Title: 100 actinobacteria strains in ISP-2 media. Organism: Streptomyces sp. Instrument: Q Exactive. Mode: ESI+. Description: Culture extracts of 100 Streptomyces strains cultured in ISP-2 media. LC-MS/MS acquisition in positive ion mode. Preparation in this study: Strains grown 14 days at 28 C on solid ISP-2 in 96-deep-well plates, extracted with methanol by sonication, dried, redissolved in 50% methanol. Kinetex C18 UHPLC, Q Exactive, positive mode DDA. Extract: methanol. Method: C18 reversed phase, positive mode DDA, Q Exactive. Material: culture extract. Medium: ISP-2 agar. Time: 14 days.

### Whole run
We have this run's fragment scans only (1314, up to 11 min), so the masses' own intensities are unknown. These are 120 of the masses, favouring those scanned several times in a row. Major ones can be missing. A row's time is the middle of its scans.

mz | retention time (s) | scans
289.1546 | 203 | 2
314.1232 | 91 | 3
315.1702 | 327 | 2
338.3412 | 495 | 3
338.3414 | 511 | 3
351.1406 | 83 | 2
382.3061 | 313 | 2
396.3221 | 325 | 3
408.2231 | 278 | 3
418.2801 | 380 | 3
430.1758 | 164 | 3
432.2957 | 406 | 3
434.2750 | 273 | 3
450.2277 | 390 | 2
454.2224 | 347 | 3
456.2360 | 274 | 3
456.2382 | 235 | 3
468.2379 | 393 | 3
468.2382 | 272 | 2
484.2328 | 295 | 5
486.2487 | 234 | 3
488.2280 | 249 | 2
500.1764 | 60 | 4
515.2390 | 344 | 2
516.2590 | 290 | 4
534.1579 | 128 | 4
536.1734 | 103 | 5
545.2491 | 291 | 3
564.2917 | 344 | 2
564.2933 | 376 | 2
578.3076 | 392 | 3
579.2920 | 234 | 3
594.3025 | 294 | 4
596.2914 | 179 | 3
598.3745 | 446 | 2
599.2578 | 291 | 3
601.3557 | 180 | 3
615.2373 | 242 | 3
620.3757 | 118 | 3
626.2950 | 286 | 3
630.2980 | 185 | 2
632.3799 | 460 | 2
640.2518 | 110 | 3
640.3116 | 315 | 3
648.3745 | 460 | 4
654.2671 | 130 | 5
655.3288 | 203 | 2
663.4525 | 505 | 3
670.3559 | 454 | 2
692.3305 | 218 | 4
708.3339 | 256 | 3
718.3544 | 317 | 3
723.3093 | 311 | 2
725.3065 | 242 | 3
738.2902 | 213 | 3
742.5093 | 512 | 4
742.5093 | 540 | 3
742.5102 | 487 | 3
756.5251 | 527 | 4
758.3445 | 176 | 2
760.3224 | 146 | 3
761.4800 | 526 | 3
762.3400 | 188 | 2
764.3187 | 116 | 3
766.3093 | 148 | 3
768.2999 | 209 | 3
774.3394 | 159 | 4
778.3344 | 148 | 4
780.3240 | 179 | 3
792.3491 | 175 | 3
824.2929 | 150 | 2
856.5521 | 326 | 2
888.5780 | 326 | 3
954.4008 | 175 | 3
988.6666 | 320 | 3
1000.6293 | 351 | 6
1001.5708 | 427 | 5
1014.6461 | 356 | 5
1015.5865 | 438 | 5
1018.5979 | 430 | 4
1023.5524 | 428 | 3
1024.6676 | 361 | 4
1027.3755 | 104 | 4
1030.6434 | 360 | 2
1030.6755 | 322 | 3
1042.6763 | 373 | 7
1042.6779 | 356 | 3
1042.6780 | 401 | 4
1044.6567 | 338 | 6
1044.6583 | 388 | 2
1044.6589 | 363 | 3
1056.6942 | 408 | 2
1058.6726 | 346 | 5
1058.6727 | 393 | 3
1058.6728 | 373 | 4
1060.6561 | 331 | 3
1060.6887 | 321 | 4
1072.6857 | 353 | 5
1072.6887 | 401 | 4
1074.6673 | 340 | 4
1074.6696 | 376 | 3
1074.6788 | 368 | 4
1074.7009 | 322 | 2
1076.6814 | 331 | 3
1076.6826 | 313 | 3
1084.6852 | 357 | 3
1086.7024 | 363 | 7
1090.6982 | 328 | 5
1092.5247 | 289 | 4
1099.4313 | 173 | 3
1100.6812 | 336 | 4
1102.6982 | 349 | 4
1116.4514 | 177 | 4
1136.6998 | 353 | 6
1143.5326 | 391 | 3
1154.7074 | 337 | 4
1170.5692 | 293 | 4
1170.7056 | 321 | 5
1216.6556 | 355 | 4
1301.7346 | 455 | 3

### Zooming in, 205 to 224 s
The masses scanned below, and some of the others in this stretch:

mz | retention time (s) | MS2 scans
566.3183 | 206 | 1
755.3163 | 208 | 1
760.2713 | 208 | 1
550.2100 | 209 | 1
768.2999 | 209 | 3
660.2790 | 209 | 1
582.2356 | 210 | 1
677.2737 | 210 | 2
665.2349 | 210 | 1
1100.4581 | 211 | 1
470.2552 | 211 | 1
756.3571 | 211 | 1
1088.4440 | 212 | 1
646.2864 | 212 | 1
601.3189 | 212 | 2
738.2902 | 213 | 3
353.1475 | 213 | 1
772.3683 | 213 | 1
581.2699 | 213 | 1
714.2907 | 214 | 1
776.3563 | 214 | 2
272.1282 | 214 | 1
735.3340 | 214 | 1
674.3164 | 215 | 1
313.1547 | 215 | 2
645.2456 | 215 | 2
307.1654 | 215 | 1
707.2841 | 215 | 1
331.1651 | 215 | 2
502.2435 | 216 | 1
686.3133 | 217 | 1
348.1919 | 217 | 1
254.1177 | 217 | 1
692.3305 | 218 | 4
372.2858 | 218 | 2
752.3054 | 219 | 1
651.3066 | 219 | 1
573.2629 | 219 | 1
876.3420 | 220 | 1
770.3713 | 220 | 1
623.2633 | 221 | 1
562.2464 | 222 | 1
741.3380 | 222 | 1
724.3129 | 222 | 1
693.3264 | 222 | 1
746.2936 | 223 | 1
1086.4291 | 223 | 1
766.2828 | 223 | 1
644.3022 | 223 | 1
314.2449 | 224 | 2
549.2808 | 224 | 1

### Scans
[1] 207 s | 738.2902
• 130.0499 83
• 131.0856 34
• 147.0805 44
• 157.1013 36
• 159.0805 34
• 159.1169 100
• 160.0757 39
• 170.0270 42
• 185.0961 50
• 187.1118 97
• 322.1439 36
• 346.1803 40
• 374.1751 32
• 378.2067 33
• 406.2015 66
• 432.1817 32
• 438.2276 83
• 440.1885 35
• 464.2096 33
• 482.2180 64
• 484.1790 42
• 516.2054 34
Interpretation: By mass alone: 159.1169 C12H15+, 157.1013 C12H13+, 131.0856 C10H11+, 130.0499 C5H8NO3+.

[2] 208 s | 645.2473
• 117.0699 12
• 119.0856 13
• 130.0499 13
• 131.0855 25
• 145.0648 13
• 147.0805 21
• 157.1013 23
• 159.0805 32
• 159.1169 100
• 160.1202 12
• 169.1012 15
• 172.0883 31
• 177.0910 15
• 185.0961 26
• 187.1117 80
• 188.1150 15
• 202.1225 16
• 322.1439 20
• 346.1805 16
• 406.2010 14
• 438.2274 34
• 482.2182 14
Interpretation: Candidate ion formulas, none certain: C28H41N2O15+ 0.10. By mass alone: 169.1012 C13H13+, 159.1169 C12H15+, 157.1013 C12H13+, 131.0855 C10H11+, 130.0499 C5H8NO3+, 119.0856 C9H11+, 117.0699 C9H9+.

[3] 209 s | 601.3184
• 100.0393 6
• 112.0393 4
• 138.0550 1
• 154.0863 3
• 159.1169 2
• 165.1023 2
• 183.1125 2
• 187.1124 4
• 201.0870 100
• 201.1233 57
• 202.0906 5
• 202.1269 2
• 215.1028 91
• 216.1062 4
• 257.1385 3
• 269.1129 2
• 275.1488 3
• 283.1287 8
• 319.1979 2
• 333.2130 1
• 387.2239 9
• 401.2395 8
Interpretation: Ion C26H45N6O10+, likely [M+H]+ of C26H44N6O10; structure open. (p = 0.96). Class: Macrolactams.
Annotated peaks:
- 100.0393 C4H6NO2+
- 112.0393 C5H6NO2+
- 201.0870 C8H13N2O4+
- 201.1233 C9H17N2O3+

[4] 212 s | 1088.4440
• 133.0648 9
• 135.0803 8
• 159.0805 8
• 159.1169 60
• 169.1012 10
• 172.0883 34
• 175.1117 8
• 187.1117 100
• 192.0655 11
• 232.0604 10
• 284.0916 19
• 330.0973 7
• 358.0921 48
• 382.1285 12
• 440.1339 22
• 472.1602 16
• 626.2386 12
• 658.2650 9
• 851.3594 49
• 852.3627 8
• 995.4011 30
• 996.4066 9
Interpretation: By mass alone: 169.1012 C13H13+, 159.1169 C12H15+.

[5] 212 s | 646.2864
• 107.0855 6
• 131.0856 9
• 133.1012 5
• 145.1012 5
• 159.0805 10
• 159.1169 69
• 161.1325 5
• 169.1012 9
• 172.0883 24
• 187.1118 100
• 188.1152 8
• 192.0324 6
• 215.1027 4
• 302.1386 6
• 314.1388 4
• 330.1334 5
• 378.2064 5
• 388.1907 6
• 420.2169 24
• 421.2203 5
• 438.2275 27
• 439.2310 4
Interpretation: Candidate ion formulas, none certain: C33H44NO12+ 0.40. By mass alone: 169.1012 C13H13+, 161.1325 C12H17+, 159.1169 C12H15+, 131.0856 C10H11+, 107.0855 C8H11+.

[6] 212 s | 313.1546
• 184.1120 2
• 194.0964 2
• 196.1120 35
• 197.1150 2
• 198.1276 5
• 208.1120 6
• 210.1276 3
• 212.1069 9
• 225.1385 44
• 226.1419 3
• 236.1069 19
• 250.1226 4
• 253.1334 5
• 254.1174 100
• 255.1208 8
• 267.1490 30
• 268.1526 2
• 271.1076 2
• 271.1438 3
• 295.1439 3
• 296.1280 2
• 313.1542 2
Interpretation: Composition C18H21N2O3+; not identified further. (p = 1.00). Class: Carboxylic acids and derivatives.
Annotated peaks:
- 196.1120 C14H14N+
- 198.1276 C14H16N+
- 208.1120 C15H14N+
- 212.1069 C14H14NO+
- 225.1385 C15H17N2+
- 236.1069 C16H14NO+
- 250.1226 C17H16NO+
- 253.1334 C16H17N2O+
- 254.1174 C16H16NO2+
- 267.1490 C17H19N2O+
- 313.1542 precursor

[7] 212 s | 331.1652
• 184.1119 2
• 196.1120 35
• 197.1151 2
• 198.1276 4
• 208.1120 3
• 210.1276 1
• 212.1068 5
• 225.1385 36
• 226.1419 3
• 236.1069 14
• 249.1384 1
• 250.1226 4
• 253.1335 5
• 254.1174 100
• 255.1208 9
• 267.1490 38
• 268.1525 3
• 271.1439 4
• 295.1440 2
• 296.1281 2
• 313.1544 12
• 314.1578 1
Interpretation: Ion C18H23N2O4+, likely [M+H]+ of C18H22N2O4; structure open. (p = 0.99).
Annotated peaks:
- 196.1120 C14H14N+
- 212.1068 C14H14NO+
- 225.1385 C15H17N2+
- 236.1069 C16H14NO+
- 250.1226 C17H16NO+
- 253.1335 C16H17N2O+
- 254.1174 C16H16NO2+
- 267.1490 C17H19N2O+
- 271.1439 C16H19N2O2+
- 313.1544 C18H21N2O3+

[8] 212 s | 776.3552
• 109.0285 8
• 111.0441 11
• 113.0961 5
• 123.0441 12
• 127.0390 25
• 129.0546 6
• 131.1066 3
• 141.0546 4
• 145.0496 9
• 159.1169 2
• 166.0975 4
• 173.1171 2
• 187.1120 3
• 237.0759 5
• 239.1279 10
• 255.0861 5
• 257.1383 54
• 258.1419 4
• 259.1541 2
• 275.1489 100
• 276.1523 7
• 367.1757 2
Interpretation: By mass alone: 111.0441 C6H7O2+, 109.0285 C6H5O2+.

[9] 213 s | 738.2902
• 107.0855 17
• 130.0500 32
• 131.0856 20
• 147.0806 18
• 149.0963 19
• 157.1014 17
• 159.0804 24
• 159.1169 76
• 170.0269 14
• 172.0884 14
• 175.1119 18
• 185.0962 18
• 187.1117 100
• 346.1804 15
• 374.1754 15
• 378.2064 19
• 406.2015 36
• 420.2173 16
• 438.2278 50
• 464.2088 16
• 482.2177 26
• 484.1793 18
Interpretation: Candidate ion formulas, none certain: C42H44NO11+ 0.46. By mass alone: 159.1169 C12H15+, 157.1014 C12H13+, 149.0963 C10H13O+, 131.0856 C10H11+, 130.0500 C5H8NO3+, 107.0855 C8H11+.

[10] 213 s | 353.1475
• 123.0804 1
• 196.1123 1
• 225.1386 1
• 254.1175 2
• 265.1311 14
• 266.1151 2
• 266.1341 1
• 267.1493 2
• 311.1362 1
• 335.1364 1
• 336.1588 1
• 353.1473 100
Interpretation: Elutes with scan 7, and together they fit one molecule, C18H22N2O4, as [M+H]+ there and [M+Na]+ here. So this ion is probably C18H22N2NaO4+.
Annotated peaks:
- 123.0804 C8H11O+
- 196.1123 C14H14N+
- 254.1175 C16H16NO2+
- 265.1311 C15H18N2NaO+
- 266.1151 C15H17NNaO2+
- 267.1493 C17H19N2O+
- 311.1362 C16H20N2NaO3+
- 335.1364 C18H20N2NaO3+
- 353.1473 precursor

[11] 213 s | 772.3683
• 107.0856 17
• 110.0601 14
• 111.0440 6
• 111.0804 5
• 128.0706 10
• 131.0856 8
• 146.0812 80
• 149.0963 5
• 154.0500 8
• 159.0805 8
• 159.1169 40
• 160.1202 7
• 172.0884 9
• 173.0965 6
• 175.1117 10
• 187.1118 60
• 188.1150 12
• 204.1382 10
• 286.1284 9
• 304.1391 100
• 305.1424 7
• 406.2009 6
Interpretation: By mass alone: 159.1169 C12H15+, 154.0500 C7H8NO3+, 149.0963 C10H13O+, 146.0812 C6H12NO3+, 131.0856 C10H11+, 110.0601 C6H8NO+, 107.0856 C8H11+.

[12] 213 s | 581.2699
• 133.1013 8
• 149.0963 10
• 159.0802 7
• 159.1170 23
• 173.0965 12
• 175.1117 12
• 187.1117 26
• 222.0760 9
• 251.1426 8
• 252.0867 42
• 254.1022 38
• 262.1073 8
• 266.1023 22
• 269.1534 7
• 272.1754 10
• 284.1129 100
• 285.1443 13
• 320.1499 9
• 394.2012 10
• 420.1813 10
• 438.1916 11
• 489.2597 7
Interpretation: Candidate ion formulas, none certain: C28H41N2O11+ 0.23. By mass alone: 159.1170 C12H15+, 149.0963 C10H13O+, 133.1013 C10H13+.

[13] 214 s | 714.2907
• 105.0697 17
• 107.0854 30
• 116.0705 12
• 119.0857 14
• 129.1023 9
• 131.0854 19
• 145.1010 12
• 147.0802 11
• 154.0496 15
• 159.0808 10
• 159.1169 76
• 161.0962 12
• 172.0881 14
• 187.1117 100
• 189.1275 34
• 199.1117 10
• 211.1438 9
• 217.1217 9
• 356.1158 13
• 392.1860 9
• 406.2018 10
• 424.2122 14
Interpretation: Candidate ion formulas, none certain: C40H44NO11+ 0.45; C28H48N3O18+ 0.11. By mass alone: 159.1169 C12H15+, 145.1010 C11H13+, 131.0854 C10H11+, 129.1023 C6H13N2O+, 119.0857 C9H11+, 116.0705 C5H10NO2+, 107.0854 C8H11+, 105.0697 C8H9+.

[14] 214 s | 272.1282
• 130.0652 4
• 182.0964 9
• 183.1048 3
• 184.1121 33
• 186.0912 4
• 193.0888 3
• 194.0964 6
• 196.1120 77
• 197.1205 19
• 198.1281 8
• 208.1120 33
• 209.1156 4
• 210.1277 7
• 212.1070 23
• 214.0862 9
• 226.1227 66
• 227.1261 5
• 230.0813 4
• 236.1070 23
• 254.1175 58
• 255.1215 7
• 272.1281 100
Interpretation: Composition C16H18NO3+; not identified further. (p = 1.00).
Annotated peaks:
- 130.0652 C9H8N+
- 182.0964 C13H12N+
- 184.1121 C13H14N+
- 186.0912 C12H12NO+
- 194.0964 C14H12N+
- 196.1120 C14H14N+
- 197.1205 C14H15N+•
- 198.1281 C14H16N+
- 208.1120 C15H14N+
- 210.1277 C15H16N+
- 212.1070 C14H14NO+
- 214.0862 C13H12NO2+
- 226.1227 C15H16NO+
- 230.0813 C13H12NO3+
- 236.1070 C16H14NO+
- 254.1175 C16H16NO2+
- 272.1281 precursor

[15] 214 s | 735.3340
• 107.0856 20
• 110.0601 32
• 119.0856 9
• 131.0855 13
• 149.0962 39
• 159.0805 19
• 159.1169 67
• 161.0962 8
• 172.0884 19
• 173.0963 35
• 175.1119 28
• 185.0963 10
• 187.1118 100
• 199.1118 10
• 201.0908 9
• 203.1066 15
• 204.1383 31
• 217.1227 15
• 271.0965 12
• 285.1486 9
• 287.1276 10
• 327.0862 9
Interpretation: Tentative composition C36H51N2O14+. Another ion of the same compound would help confirm this. (p = 0.72).
Annotated peaks:
- 107.0856 C8H11+
- 110.0601 C6H8NO+
- 119.0856 C9H11+
- 131.0855 C10H11+
- 149.0962 C10H13O+
- 159.0805 C11H11O+
- 159.1169 C12H15+
- 161.0962 C11H13O+
- 172.0884 C12H12O+•
- 173.0963 C12H13O+
- 175.1119 C12H15O+
- 185.0963 C13H13O+
- 187.1118 C13H15O+
- 199.1118 C14H15O+
- 201.0908 C13H13O2+
- 203.1066 C13H15O2+
- 204.1383 C13H18NO+
- 217.1227 C14H17O2+
- 271.0965 C16H15O4+
- 285.1486 C18H21O3+
- 287.1276 C17H19O4+
- 327.0862 C18H15O6+

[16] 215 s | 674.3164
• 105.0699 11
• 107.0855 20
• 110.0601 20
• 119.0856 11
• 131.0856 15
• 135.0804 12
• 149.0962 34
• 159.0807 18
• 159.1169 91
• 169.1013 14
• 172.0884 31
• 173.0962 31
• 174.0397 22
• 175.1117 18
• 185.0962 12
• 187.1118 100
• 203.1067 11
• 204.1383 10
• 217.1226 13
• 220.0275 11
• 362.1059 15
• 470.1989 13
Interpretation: By mass alone: 169.1013 C13H13+, 159.1169 C12H15+, 149.0962 C10H13O+, 131.0856 C10H11+, 119.0856 C9H11+, 110.0601 C6H8NO+, 107.0855 C8H11+, 105.0699 C8H9+.

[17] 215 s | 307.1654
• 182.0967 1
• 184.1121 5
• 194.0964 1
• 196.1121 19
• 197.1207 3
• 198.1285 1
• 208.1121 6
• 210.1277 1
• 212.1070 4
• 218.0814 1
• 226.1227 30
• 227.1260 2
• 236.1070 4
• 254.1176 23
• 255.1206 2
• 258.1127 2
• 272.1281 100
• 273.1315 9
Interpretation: Likely metal adduct ion. (p = 0.51)

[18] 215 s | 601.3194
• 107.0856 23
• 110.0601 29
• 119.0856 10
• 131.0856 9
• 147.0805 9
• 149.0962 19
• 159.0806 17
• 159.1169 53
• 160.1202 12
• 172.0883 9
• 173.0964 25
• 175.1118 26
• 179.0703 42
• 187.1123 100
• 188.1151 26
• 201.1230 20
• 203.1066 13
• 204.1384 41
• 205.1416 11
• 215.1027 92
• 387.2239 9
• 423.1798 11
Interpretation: Ion C26H45N6O10+, likely [M+H]+ of C26H44N6O10; structure open. (p = 0.81). Class: Macrolactams. This scan alone may not settle the call.
Annotated peaks:
- 107.0856 C8H11+
- 110.0601 C6H8NO+
- 119.0856 C9H11+
- 131.0856 C10H11+
- 147.0805 C10H11O+
- 149.0962 C10H13O+
- 159.0806 C11H11O+
- 159.1169 C12H15+
- 173.0964 C12H13O+
- 175.1118 C12H15O+
- 179.0703 C10H11O3+
- 187.1123 C13H15O+
- 201.1230 C9H17N2O3+
- 203.1066 C13H15O2+
- 204.1384 C13H18NO+
- 215.1027 C9H15N2O4+

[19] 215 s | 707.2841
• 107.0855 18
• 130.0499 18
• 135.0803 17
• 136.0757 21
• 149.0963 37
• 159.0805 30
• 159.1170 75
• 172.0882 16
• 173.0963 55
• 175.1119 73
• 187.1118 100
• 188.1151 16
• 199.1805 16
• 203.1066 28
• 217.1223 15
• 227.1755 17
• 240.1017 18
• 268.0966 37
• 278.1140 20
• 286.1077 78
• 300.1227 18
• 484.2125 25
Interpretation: By mass alone: 159.1170 C12H15+, 149.0963 C10H13O+, 130.0499 C5H8NO3+, 107.0855 C8H11+.

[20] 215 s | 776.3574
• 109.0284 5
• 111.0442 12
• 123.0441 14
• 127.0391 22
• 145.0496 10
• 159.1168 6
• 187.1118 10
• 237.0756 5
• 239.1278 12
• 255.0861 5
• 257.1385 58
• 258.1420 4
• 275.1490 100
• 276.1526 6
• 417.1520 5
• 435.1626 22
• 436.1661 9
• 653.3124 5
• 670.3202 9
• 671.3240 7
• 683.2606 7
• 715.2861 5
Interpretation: By mass alone: 159.1168 C12H15+, 127.0391 C6H7O3+, 123.0441 C7H7O2+, 111.0442 C6H7O2+.

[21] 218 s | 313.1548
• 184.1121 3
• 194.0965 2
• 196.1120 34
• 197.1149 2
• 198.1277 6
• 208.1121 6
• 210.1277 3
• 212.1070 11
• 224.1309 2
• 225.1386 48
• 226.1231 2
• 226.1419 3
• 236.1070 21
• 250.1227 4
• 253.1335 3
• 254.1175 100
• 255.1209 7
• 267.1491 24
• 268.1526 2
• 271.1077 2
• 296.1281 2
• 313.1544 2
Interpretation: Comes out with scan 7, and together they fit one molecule, C18H22N2O4, as [M+H]+ there and [M+H-H2O]+ here. That would make the ion C18H21N2O3+.
Annotated peaks:
- 196.1120 C14H14N+
- 198.1277 C14H16N+
- 208.1121 C15H14N+
- 212.1070 C14H14NO+
- 225.1386 C15H17N2+
- 236.1070 C16H14NO+
- 250.1227 C17H16NO+
- 254.1175 C16H16NO2+
- 267.1491 C17H19N2O+
- 313.1544 precursor

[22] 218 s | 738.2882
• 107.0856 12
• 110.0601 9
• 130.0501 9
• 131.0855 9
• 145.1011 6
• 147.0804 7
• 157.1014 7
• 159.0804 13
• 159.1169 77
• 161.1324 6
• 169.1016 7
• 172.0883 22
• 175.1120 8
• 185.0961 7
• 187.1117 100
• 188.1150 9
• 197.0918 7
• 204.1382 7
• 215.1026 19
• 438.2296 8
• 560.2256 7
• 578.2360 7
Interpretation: Candidate ion formulas, none certain: C38H48N3O8S2+ 0.33. By mass alone: 169.1016 C13H13+, 161.1324 C12H17+, 159.1169 C12H15+, 157.1014 C12H13+, 145.1011 C11H13+, 131.0855 C10H11+, 130.0501 C5H8NO3+, 110.0601 C6H8NO+, 107.0856 C8H11+.

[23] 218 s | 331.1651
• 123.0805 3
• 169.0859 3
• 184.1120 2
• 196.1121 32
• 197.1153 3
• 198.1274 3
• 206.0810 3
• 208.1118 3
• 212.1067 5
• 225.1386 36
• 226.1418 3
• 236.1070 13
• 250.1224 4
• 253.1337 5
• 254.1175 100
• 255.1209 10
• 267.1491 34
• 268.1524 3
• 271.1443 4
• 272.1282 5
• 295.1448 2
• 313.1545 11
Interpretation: Ion C18H23N2O4+, likely [M+H]+ of C18H22N2O4; structure open. (p = 0.99).
Annotated peaks:
- 196.1121 C14H14N+
- 212.1067 C14H14NO+
- 225.1386 C15H17N2+
- 236.1070 C16H14NO+
- 253.1337 C16H17N2O+
- 254.1175 C16H16NO2+
- 267.1491 C17H19N2O+
- 272.1282 C16H18NO3+
- 313.1545 C18H21N2O3+

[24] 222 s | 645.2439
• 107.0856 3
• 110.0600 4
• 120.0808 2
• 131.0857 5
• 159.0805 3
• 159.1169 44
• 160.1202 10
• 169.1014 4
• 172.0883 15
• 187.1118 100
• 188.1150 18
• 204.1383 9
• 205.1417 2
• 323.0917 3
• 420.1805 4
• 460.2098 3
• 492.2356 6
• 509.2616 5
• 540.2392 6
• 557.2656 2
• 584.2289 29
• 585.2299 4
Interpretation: Candidate ion formulas, none certain: C35H37N2O10+ 0.12. By mass alone: 159.1169 C12H15+.

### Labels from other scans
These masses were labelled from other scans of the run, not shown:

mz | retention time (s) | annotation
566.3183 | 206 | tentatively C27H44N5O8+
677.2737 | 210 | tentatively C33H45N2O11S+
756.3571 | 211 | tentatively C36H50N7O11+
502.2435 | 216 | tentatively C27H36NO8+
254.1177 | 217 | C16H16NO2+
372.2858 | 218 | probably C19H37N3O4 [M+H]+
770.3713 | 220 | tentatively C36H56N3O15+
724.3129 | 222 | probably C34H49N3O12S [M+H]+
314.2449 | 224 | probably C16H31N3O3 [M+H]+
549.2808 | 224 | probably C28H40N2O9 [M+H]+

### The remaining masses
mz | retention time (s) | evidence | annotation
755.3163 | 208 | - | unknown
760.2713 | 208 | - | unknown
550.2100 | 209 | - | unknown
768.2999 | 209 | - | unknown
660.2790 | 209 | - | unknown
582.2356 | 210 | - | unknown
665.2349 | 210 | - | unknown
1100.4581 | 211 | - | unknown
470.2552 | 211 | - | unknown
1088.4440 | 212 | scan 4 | unknown
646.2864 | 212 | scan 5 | unknown
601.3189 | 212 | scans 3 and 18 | probably C26H44N6O10 [M+H]+
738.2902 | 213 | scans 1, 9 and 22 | unknown
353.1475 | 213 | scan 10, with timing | probably [M+Na]+ of the molecule that gives 331.1651 (C18H22N2O4)
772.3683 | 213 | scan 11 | unknown
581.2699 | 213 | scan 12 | unknown
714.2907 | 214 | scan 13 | unknown
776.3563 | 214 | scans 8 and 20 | unknown
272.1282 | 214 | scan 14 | C16H18NO3+
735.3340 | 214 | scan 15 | tentatively C36H51N2O14+
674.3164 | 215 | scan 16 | unknown
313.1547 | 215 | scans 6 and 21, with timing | probably [M+H-H2O]+ of the molecule that gives 331.1651 (C18H22N2O4)
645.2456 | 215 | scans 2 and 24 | unknown
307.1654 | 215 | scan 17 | probably a metal adduct ion
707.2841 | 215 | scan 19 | unknown
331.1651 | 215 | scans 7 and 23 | probably C18H22N2O4 [M+H]+
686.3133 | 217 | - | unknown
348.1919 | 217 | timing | probably [M+NH4]+ of the molecule that gives 331.1651 (C18H22N2O4)
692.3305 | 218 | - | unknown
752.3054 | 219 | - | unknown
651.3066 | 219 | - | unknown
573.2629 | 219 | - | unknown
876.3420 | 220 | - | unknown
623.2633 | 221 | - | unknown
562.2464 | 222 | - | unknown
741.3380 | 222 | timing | probably [M+NH4]+ of the molecule that gives 724.3129 (C34H49N3O12S)
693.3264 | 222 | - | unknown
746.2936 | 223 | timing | probably [M+Na]+ of the molecule that gives 724.3129 (C34H49N3O12S)
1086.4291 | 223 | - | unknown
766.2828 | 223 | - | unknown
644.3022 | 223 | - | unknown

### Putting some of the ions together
- At 215 s, 4 masses probably come from one molecule, C18H22N2O4: 331.1651 [M+H]+, 353.1475 [M+Na]+, 348.1919 [M+NH4]+ and 313.1547 [M+H-H2O]+.
- At 222 s, 3 masses probably come from one molecule, C34H49N3O12S: 724.3129 [M+H]+, 746.2936 [M+Na]+ and 741.3380 [M+NH4]+.